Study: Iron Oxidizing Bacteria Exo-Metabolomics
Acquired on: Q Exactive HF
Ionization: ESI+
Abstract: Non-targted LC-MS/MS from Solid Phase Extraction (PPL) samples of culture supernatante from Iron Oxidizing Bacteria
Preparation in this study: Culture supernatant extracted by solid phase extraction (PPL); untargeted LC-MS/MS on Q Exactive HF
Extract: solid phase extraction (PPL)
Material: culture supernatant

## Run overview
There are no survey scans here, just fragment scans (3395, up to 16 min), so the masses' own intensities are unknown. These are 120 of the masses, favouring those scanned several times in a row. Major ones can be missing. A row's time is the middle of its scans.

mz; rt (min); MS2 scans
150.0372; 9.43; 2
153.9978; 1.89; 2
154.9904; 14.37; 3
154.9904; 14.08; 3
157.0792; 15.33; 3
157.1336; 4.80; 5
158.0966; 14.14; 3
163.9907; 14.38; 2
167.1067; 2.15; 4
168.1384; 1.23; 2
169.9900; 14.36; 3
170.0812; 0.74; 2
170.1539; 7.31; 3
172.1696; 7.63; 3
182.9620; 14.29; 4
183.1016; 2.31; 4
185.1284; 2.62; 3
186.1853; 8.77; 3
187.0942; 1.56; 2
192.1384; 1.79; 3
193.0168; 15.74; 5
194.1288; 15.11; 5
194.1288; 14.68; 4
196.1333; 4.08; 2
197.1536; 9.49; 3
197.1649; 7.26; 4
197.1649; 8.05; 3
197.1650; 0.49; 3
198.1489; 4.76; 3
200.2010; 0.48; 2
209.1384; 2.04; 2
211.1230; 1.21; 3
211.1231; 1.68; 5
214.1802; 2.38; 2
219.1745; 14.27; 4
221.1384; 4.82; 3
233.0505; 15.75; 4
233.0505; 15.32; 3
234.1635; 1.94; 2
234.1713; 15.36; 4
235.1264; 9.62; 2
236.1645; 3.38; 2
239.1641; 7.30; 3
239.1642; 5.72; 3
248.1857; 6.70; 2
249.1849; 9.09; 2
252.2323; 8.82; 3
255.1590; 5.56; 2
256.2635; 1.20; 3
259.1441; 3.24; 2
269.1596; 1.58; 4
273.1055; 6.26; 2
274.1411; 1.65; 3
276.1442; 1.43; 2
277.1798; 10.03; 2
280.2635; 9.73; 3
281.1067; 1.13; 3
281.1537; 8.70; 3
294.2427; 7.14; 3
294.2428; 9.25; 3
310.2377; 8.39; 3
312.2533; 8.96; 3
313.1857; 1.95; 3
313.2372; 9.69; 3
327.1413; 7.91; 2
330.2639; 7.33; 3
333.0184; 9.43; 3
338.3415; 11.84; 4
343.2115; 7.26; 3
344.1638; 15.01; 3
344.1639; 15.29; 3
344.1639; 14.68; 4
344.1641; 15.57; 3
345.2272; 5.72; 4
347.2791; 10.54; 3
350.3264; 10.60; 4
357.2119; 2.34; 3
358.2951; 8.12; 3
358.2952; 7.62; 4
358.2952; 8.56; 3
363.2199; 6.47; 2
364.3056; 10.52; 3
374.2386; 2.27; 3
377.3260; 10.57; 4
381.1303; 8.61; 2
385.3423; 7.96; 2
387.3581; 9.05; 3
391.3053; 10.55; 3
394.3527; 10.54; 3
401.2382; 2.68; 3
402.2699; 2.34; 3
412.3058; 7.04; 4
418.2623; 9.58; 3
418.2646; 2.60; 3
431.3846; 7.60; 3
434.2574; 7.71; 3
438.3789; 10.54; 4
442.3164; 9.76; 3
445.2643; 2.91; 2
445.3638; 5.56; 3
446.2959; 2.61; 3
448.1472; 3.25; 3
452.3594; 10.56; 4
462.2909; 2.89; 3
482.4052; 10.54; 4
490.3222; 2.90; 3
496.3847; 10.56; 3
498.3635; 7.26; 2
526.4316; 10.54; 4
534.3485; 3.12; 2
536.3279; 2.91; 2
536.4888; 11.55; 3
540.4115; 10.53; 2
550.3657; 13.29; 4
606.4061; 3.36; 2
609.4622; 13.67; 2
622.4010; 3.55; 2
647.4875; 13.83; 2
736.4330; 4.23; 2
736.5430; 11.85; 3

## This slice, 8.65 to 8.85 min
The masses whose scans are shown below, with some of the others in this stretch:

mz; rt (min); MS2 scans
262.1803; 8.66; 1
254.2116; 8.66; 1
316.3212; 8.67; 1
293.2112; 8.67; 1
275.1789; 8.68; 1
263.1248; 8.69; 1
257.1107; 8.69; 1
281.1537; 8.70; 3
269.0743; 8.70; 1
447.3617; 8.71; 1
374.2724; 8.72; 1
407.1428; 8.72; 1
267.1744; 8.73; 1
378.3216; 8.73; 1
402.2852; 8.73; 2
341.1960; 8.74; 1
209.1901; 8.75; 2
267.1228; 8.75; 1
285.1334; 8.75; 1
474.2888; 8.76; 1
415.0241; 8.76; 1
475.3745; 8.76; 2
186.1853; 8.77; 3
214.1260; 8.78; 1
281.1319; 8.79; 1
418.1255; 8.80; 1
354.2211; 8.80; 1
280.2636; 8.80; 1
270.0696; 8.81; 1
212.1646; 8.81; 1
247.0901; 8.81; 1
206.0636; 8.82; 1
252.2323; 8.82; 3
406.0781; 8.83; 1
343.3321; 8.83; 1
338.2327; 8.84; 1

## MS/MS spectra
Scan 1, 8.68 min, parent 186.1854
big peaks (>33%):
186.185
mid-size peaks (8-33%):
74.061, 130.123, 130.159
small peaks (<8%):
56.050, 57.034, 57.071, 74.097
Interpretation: Likely formula C11H23NO ([M+H]+, ion C11H24NO+). Confidence 0.94. Likely class: Carboxylic acids and derivatives.
Peak assignments: 186.185 = precursor | 130.159 = C8H20N+ | 130.123 = C7H16NO+ | 74.097 = C4H12N+ | 74.061 = C3H8NO+ | 57.071 = C4H9+ | 57.034 = C3H5O+ | 56.050 = C3H6N+
Chance of each structure for C11H23NO [M+H]+: N,N-dibutylpropanamide, CCCCN(CCCC)C(=O)CC 31% | not listed 69%

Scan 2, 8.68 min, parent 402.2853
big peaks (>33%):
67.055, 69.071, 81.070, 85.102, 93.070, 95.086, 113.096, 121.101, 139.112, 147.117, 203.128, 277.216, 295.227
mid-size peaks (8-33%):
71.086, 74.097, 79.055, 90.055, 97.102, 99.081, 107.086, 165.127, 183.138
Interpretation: The ion is C21H40NO6+. Confidence 0.91.
Peak assignments: 295.227 = C18H31O3+ | 277.216 = C18H29O2+ | 203.128 = C10H19O4+ | 183.138 = C11H19O2+ | 165.127 = C11H17O+ | 147.117 = C11H15+ | 139.112 = C9H15O+ | 121.101 = C9H13+ | 113.096 = C7H13O+ | 107.086 = C8H11+ | 99.081 = C6H11O+ | 97.102 = C7H13+ | 95.086 = C7H11+ | 93.070 = C7H9+ | 90.055 = C3H8NO2+ | 85.102 = C6H13+ | 81.070 = C6H9+ | 79.055 = C6H7+ | 74.097 = C4H12N+ | 71.086 = C5H11+ | 69.071 = C5H9+ | 67.055 = C5H7+

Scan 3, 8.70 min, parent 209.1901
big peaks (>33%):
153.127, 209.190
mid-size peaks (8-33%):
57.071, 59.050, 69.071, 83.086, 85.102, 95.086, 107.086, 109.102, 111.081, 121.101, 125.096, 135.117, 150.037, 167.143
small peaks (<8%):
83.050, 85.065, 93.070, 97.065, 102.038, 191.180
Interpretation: The ion is C14H25O+. Confidence 1.00.
Peak assignments: 209.190 = precursor | 191.180 = C14H23+ | 167.143 = C11H19O+ | 153.127 = C10H17O+ | 135.117 = C10H15+ | 125.096 = C8H13O+ | 121.101 = C9H13+ | 111.081 = C7H11O+ | 109.102 = C8H13+ | 107.086 = C8H11+ | 97.065 = C6H9O+ | 95.086 = C7H11+ | 93.070 = C7H9+ | 85.102 = C6H13+ | 85.065 = C5H9O+ | 83.086 = C6H11+ | 83.050 = C5H7O+ | 69.071 = C5H9+ | 59.050 = C3H7O+ | 57.071 = C4H9+

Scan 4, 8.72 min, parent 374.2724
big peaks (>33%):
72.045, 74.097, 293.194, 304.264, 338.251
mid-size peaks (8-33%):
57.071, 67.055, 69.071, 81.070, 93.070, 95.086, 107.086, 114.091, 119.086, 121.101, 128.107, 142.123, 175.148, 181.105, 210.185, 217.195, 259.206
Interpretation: Tentative composition C20H40NO3S+. Confidence 0.56.
Peak assignments: 304.264 = C20H34NO+ | 293.194 = C18H29OS+ | 259.206 = C18H27O+ | 210.185 = C13H24NO+ | 181.105 = C11H17S+ | 175.148 = C13H19+ | 142.123 = C8H16NO+ | 128.107 = C7H14NO+ | 121.101 = C9H13+ | 119.086 = C9H11+ | 114.091 = C6H12NO+ | 107.086 = C8H11+ | 95.086 = C7H11+ | 93.070 = C7H9+ | 81.070 = C6H9+ | 74.097 = C4H12N+ | 72.045 = C3H6NO+ | 69.071 = C5H9+ | 67.055 = C5H7+ | 57.071 = C4H9+

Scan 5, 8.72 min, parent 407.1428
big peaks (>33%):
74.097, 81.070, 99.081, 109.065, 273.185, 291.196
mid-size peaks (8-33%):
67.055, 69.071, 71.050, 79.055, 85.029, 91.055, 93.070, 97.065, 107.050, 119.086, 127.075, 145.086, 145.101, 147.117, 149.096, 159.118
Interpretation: Small ions: 159.118 C12H15+, 145.086 C7H13O3+, 127.075 C7H11O2+, 119.086 C9H11+, 109.065 C7H9O+, 107.050 C7H7O+, 99.081 C6H11O+, 97.065 C6H9O+, 93.070 C7H9+, 91.055 C7H7+, 85.029 C4H5O2+, 81.070 C6H9+, 79.055 C6H7+, 74.097 C4H12N+, 71.050 C4H7O+, 67.055 C5H7+. Possible markers: 91.055 (benzyl or tropylium).

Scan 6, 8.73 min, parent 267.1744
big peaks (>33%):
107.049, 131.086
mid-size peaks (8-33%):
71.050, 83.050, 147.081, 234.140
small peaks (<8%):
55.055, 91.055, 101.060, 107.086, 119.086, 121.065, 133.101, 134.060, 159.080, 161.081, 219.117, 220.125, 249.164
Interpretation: The ion is C19H23O+. Confidence 0.97.
Peak assignments: 249.164 = C19H21+ | 159.080 = C11H11O+ | 147.081 = C10H11O+ | 131.086 = C10H11+ | 119.086 = C9H11+ | 107.086 = C8H11+ | 107.049 = C7H7O+ | 91.055 = C7H7+ | 83.050 = C5H7O+ | 71.050 = C4H7O+

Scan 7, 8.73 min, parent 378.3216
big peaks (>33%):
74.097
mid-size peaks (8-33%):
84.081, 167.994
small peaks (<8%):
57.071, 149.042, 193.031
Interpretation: Tentative composition C20H44NO5+. Confidence 0.70.
Peak assignments: 84.081 = C5H10N+ | 74.097 = C4H12N+ | 57.071 = C4H9+

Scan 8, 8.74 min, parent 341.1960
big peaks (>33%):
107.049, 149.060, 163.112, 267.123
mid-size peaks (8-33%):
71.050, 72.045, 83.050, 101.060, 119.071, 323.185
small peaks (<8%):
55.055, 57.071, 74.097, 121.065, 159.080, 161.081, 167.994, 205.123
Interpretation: Likely formula C18H28O6 ([M+H]+, ion C18H29O6+). Confidence 0.99. Likely class: Benzene and substituted derivatives.
Peak assignments: 267.123 = C14H19O5+ | 163.112 = C11H15O+ | 161.081 = C7H13O4+ | 159.080 = C11H11O+ | 149.060 = C9H9O2+ | 121.065 = C8H9O+ | 119.071 = C5H11O3+ | 107.049 = C7H7O+ | 101.060 = C5H9O2+ | 83.050 = C5H7O+ | 71.050 = C4H7O+ | 57.071 = C4H9+ | 55.055 = C4H7+
Chance of each structure for C18H28O6 [M+H]+: CC(C)(C)c1cc(CCC(=O)OCC(CO)(CO)CO)ccc1O (in silico) 21% | not listed 79%

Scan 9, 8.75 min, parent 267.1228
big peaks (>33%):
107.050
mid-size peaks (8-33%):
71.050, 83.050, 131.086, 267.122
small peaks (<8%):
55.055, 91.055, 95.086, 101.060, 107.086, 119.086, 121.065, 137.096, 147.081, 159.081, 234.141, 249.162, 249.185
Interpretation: The ion is C14H19O5+. Confidence 0.99.
Peak assignments: 267.122 = precursor | 159.081 = C11H11O+ | 131.086 = C10H11+ | 119.086 = C9H11+ | 107.050 = C7H7O+ | 101.060 = C5H9O2+ | 83.050 = C5H7O+ | 71.050 = C4H7O+

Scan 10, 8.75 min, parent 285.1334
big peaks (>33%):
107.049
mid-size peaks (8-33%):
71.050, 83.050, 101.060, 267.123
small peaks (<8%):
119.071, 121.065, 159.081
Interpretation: Likely formula C14H20O6 ([M+H]+, ion C14H21O6+). Confidence 1.00. Likely class: Fatty Acyls.
Peak assignments: 267.123 = C14H19O5+ | 159.081 = C11H11O+ | 119.071 = C5H11O3+ | 107.049 = C7H7O+ | 101.060 = C5H9O2+ | 83.050 = C5H7O+ | 71.050 = C4H7O+
Chance of each structure for C14H20O6 [M+H]+: O=C(CCc1ccc(O)cc1)OCC(CO)(CO)CO (in silico) 18% | not listed 82%

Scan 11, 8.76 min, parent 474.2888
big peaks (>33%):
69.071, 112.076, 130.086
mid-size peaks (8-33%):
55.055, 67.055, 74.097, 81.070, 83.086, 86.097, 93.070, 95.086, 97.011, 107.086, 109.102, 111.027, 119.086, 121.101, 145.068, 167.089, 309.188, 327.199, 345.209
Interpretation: Small ions: 130.086 C6H12NO2+, 121.101 C9H13+, 119.086 C9H11+, 112.076 C6H10NO+, 109.102 C8H13+, 107.086 C8H11+, 95.086 C7H11+, 93.070 C7H9+, 86.097 C5H12N+, 83.086 C6H11+, 81.070 C6H9+, 74.097 C4H12N+, 69.071 C5H9+, 67.055 C5H7+. Possible markers: 86.097 (leucine or isoleucine immonium). Tentative formulas, best first: C24H44NO6S+, score 0.46.

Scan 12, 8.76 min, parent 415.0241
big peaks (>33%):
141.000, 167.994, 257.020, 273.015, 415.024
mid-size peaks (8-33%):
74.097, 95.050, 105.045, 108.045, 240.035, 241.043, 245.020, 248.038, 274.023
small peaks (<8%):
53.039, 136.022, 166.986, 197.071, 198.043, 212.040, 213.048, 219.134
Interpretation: Likely formula C19H14N2O3S3 ([M+H]+, ion C19H15N2O3S3+). Confidence 0.99.
Peak assignments: 415.024 = precursor | 274.023 = C13H10N2OS2+• | 273.015 = C13H9N2OS2+ | 257.020 = C13H9N2S2+ | 248.038 = C12H10NO3S+ | 245.020 = C12H9N2S2+ | 241.043 = C13H9N2OS+ | 167.994 = C7H6NS2+ | 141.000 = C6H5O2S+ | 136.022 = C7H6NS+ | 108.045 = C6H6NO+ | 105.045 = C6H5N2+ | 95.050 = C6H7O+ | 53.039 = C4H5+

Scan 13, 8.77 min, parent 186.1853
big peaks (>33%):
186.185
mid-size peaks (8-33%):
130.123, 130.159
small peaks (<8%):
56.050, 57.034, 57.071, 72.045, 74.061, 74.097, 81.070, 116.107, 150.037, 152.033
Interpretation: Likely formula C11H23NO ([M+H]+, ion C11H24NO+). Confidence 0.92. Likely class: Carboxylic acids and derivatives.
Peak assignments: 186.185 = precursor | 130.159 = C8H20N+ | 130.123 = C7H16NO+ | 116.107 = C6H14NO+ | 74.097 = C4H12N+ | 74.061 = C3H8NO+ | 57.071 = C4H9+ | 57.034 = C3H5O+ | 56.050 = C3H6N+
Chance of each structure for C11H23NO [M+H]+: N,N-dibutylpropanamide, CCCCN(CCCC)C(=O)CC 31% | not listed 69%

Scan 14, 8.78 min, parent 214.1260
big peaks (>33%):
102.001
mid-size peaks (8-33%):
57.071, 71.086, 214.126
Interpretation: [M+H]+ of C11H19NOS: Octhilinone, CCCCCCCCn1sccc1=O. Confidence 0.97.
Peak assignments: 214.126 = precursor | 102.001 = C3H4NOS+ | 71.086 = C5H11+ (*CCCCC) | 57.071 = C4H9+ (*CCCC)
Chance of each structure for C11H19NOS [M+H]+: Octhilinone, CCCCCCCCn1sccc1=O 97% | not listed 3%

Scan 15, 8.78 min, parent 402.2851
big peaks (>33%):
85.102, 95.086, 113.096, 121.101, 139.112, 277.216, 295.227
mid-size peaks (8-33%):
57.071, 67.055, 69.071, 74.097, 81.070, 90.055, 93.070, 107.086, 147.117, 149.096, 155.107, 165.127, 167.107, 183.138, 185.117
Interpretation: The ion is C21H40NO6+. Confidence 0.91.
Peak assignments: 295.227 = C18H31O3+ | 277.216 = C18H29O2+ | 185.117 = C10H17O3+ | 183.138 = C11H19O2+ | 167.107 = C10H15O2+ | 165.127 = C11H17O+ | 155.107 = C9H15O2+ | 149.096 = C10H13O+ | 147.117 = C11H15+ | 139.112 = C9H15O+ | 121.101 = C9H13+ | 113.096 = C7H13O+ | 107.086 = C8H11+ | 95.086 = C7H11+ | 93.070 = C7H9+ | 90.055 = C3H8NO2+ | 85.102 = C6H13+ | 81.070 = C6H9+ | 74.097 = C4H12N+ | 69.071 = C5H9+ | 67.055 = C5H7+ | 57.071 = C4H9+

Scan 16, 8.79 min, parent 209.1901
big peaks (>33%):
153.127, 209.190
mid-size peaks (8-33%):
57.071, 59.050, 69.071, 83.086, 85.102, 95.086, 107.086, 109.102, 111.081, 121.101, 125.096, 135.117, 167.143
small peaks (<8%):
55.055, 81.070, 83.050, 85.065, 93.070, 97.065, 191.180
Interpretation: The ion is C14H25O+. Confidence 1.00.
Peak assignments: 209.190 = precursor | 191.180 = C14H23+ | 167.143 = C11H19O+ | 153.127 = C10H17O+ | 135.117 = C10H15+ | 125.096 = C8H13O+ | 121.101 = C9H13+ | 111.081 = C7H11O+ | 109.102 = C8H13+ | 107.086 = C8H11+ | 97.065 = C6H9O+ | 95.086 = C7H11+ | 93.070 = C7H9+ | 85.102 = C6H13+ | 85.065 = C5H9O+ | 83.086 = C6H11+ | 83.050 = C5H7O+ | 81.070 = C6H9+ | 69.071 = C5H9+ | 59.050 = C3H7O+ | 57.071 = C4H9+ | 55.055 = C4H7+

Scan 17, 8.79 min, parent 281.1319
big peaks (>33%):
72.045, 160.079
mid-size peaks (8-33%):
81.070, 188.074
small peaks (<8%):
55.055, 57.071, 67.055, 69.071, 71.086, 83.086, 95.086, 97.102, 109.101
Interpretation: Likely formula C14H20N2O2S ([M+H]+, ion C14H21N2O2S+). Confidence 0.85.
Peak assignments: 188.074 = C8H14NO2S+ | 160.079 = C7H14NOS+ | 109.101 = C8H13+ | 95.086 = C7H11+ | 83.086 = C6H11+ | 81.070 = C6H9+ | 72.045 = C3H6NO+ | 71.086 = C5H11+ | 69.071 = C5H9+ | 67.055 = C5H7+ | 57.071 = C4H9+

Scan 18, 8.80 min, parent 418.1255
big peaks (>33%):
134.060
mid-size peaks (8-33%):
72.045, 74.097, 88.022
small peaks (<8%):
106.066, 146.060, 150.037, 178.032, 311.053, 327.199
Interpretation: Tentative formulas, best first: C20H24N3O3S2+, score 0.79. If right, neutral C20H23N3O3S2, [M+H]+. Assuming C20H24N3O3S2+: assigned product ions: 150.037 C8H8NS+, 146.060 C9H8NO+, 134.060 C8H8NO+, 106.066 C7H8N+, 88.022 C3H6NS+, 74.097 C4H12N+, 72.045 C3H6NO+.

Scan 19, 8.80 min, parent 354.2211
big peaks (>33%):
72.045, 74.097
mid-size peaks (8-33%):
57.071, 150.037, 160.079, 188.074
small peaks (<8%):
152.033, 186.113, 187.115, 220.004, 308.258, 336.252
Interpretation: Small ions: 74.097 C4H12N+, 72.045 C3H6NO+.

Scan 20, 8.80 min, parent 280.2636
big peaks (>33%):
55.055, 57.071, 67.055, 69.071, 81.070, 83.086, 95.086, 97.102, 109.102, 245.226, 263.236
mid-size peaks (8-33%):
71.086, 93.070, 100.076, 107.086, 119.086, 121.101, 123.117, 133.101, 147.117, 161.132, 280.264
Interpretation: The ion is C18H34NO+. Confidence 1.00. Likely class: Fatty Acyls.
Peak assignments: 280.264 = precursor | 245.226 = C18H29+ | 147.117 = C11H15+ | 133.101 = C10H13+ | 123.117 = C9H15+ | 121.101 = C9H13+ | 119.086 = C9H11+ | 109.102 = C8H13+ | 107.086 = C8H11+ | 100.076 = C5H10NO+ | 97.102 = C7H13+ | 95.086 = C7H11+ | 93.070 = C7H9+ | 83.086 = C6H11+ | 81.070 = C6H9+ | 71.086 = C5H11+ | 69.071 = C5H9+ | 67.055 = C5H7+ | 57.071 = C4H9+ | 55.055 = C4H7+

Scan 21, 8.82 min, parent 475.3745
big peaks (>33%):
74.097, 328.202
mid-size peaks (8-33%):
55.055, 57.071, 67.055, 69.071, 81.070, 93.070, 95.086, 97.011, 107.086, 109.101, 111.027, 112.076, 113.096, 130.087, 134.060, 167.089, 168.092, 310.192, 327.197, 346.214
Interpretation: Small ions: 130.087 C6H12NO2+, 113.096 C7H13O+, 112.076 C6H10NO+, 109.101 C8H13+, 107.086 C8H11+, 95.086 C7H11+, 93.070 C7H9+, 81.070 C6H9+, 74.097 C4H12N+, 69.071 C5H9+, 67.055 C5H7+.

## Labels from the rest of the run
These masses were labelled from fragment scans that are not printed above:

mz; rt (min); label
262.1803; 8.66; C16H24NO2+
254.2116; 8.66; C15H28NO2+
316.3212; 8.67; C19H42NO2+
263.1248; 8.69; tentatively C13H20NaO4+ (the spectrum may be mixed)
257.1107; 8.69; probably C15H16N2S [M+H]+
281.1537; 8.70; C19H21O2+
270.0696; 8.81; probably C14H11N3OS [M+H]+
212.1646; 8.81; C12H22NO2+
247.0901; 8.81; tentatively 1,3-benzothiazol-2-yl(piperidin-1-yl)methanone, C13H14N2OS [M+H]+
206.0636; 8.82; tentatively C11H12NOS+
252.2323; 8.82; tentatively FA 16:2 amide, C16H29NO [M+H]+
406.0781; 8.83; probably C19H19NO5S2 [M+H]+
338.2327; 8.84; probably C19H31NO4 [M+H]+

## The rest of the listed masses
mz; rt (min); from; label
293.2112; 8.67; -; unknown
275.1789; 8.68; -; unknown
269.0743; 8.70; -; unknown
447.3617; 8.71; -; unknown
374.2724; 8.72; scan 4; tentatively C20H40NO3S+
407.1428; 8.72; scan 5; unknown
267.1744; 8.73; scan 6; C19H23O+
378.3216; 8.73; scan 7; tentatively C20H44NO5+
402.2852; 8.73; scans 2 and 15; C21H40NO6+
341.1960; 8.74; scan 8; probably C18H28O6 [M+H]+
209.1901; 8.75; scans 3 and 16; C14H25O+
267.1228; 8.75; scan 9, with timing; probably [M+H-H2O]+ of the molecule that gives 285.1334 (C14H20O6)
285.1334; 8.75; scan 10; probably C14H20O6 [M+H]+
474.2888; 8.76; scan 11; unknown
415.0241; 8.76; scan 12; probably C19H14N2O3S3 [M+H]+
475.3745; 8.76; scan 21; unknown
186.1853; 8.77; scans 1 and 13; probably C11H23NO [M+H]+
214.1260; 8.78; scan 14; Octhilinone, C11H19NOS [M+H]+, usually a lab contaminant
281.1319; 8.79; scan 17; probably C14H20N2O2S [M+H]+
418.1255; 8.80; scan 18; unknown
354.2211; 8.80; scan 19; unknown
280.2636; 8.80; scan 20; C18H34NO+
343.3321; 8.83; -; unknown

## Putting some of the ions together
- At 8.75 min, 2 masses probably come from one molecule, C14H20O6: 285.1334 [M+H]+ and 267.1228 [M+H-H2O]+.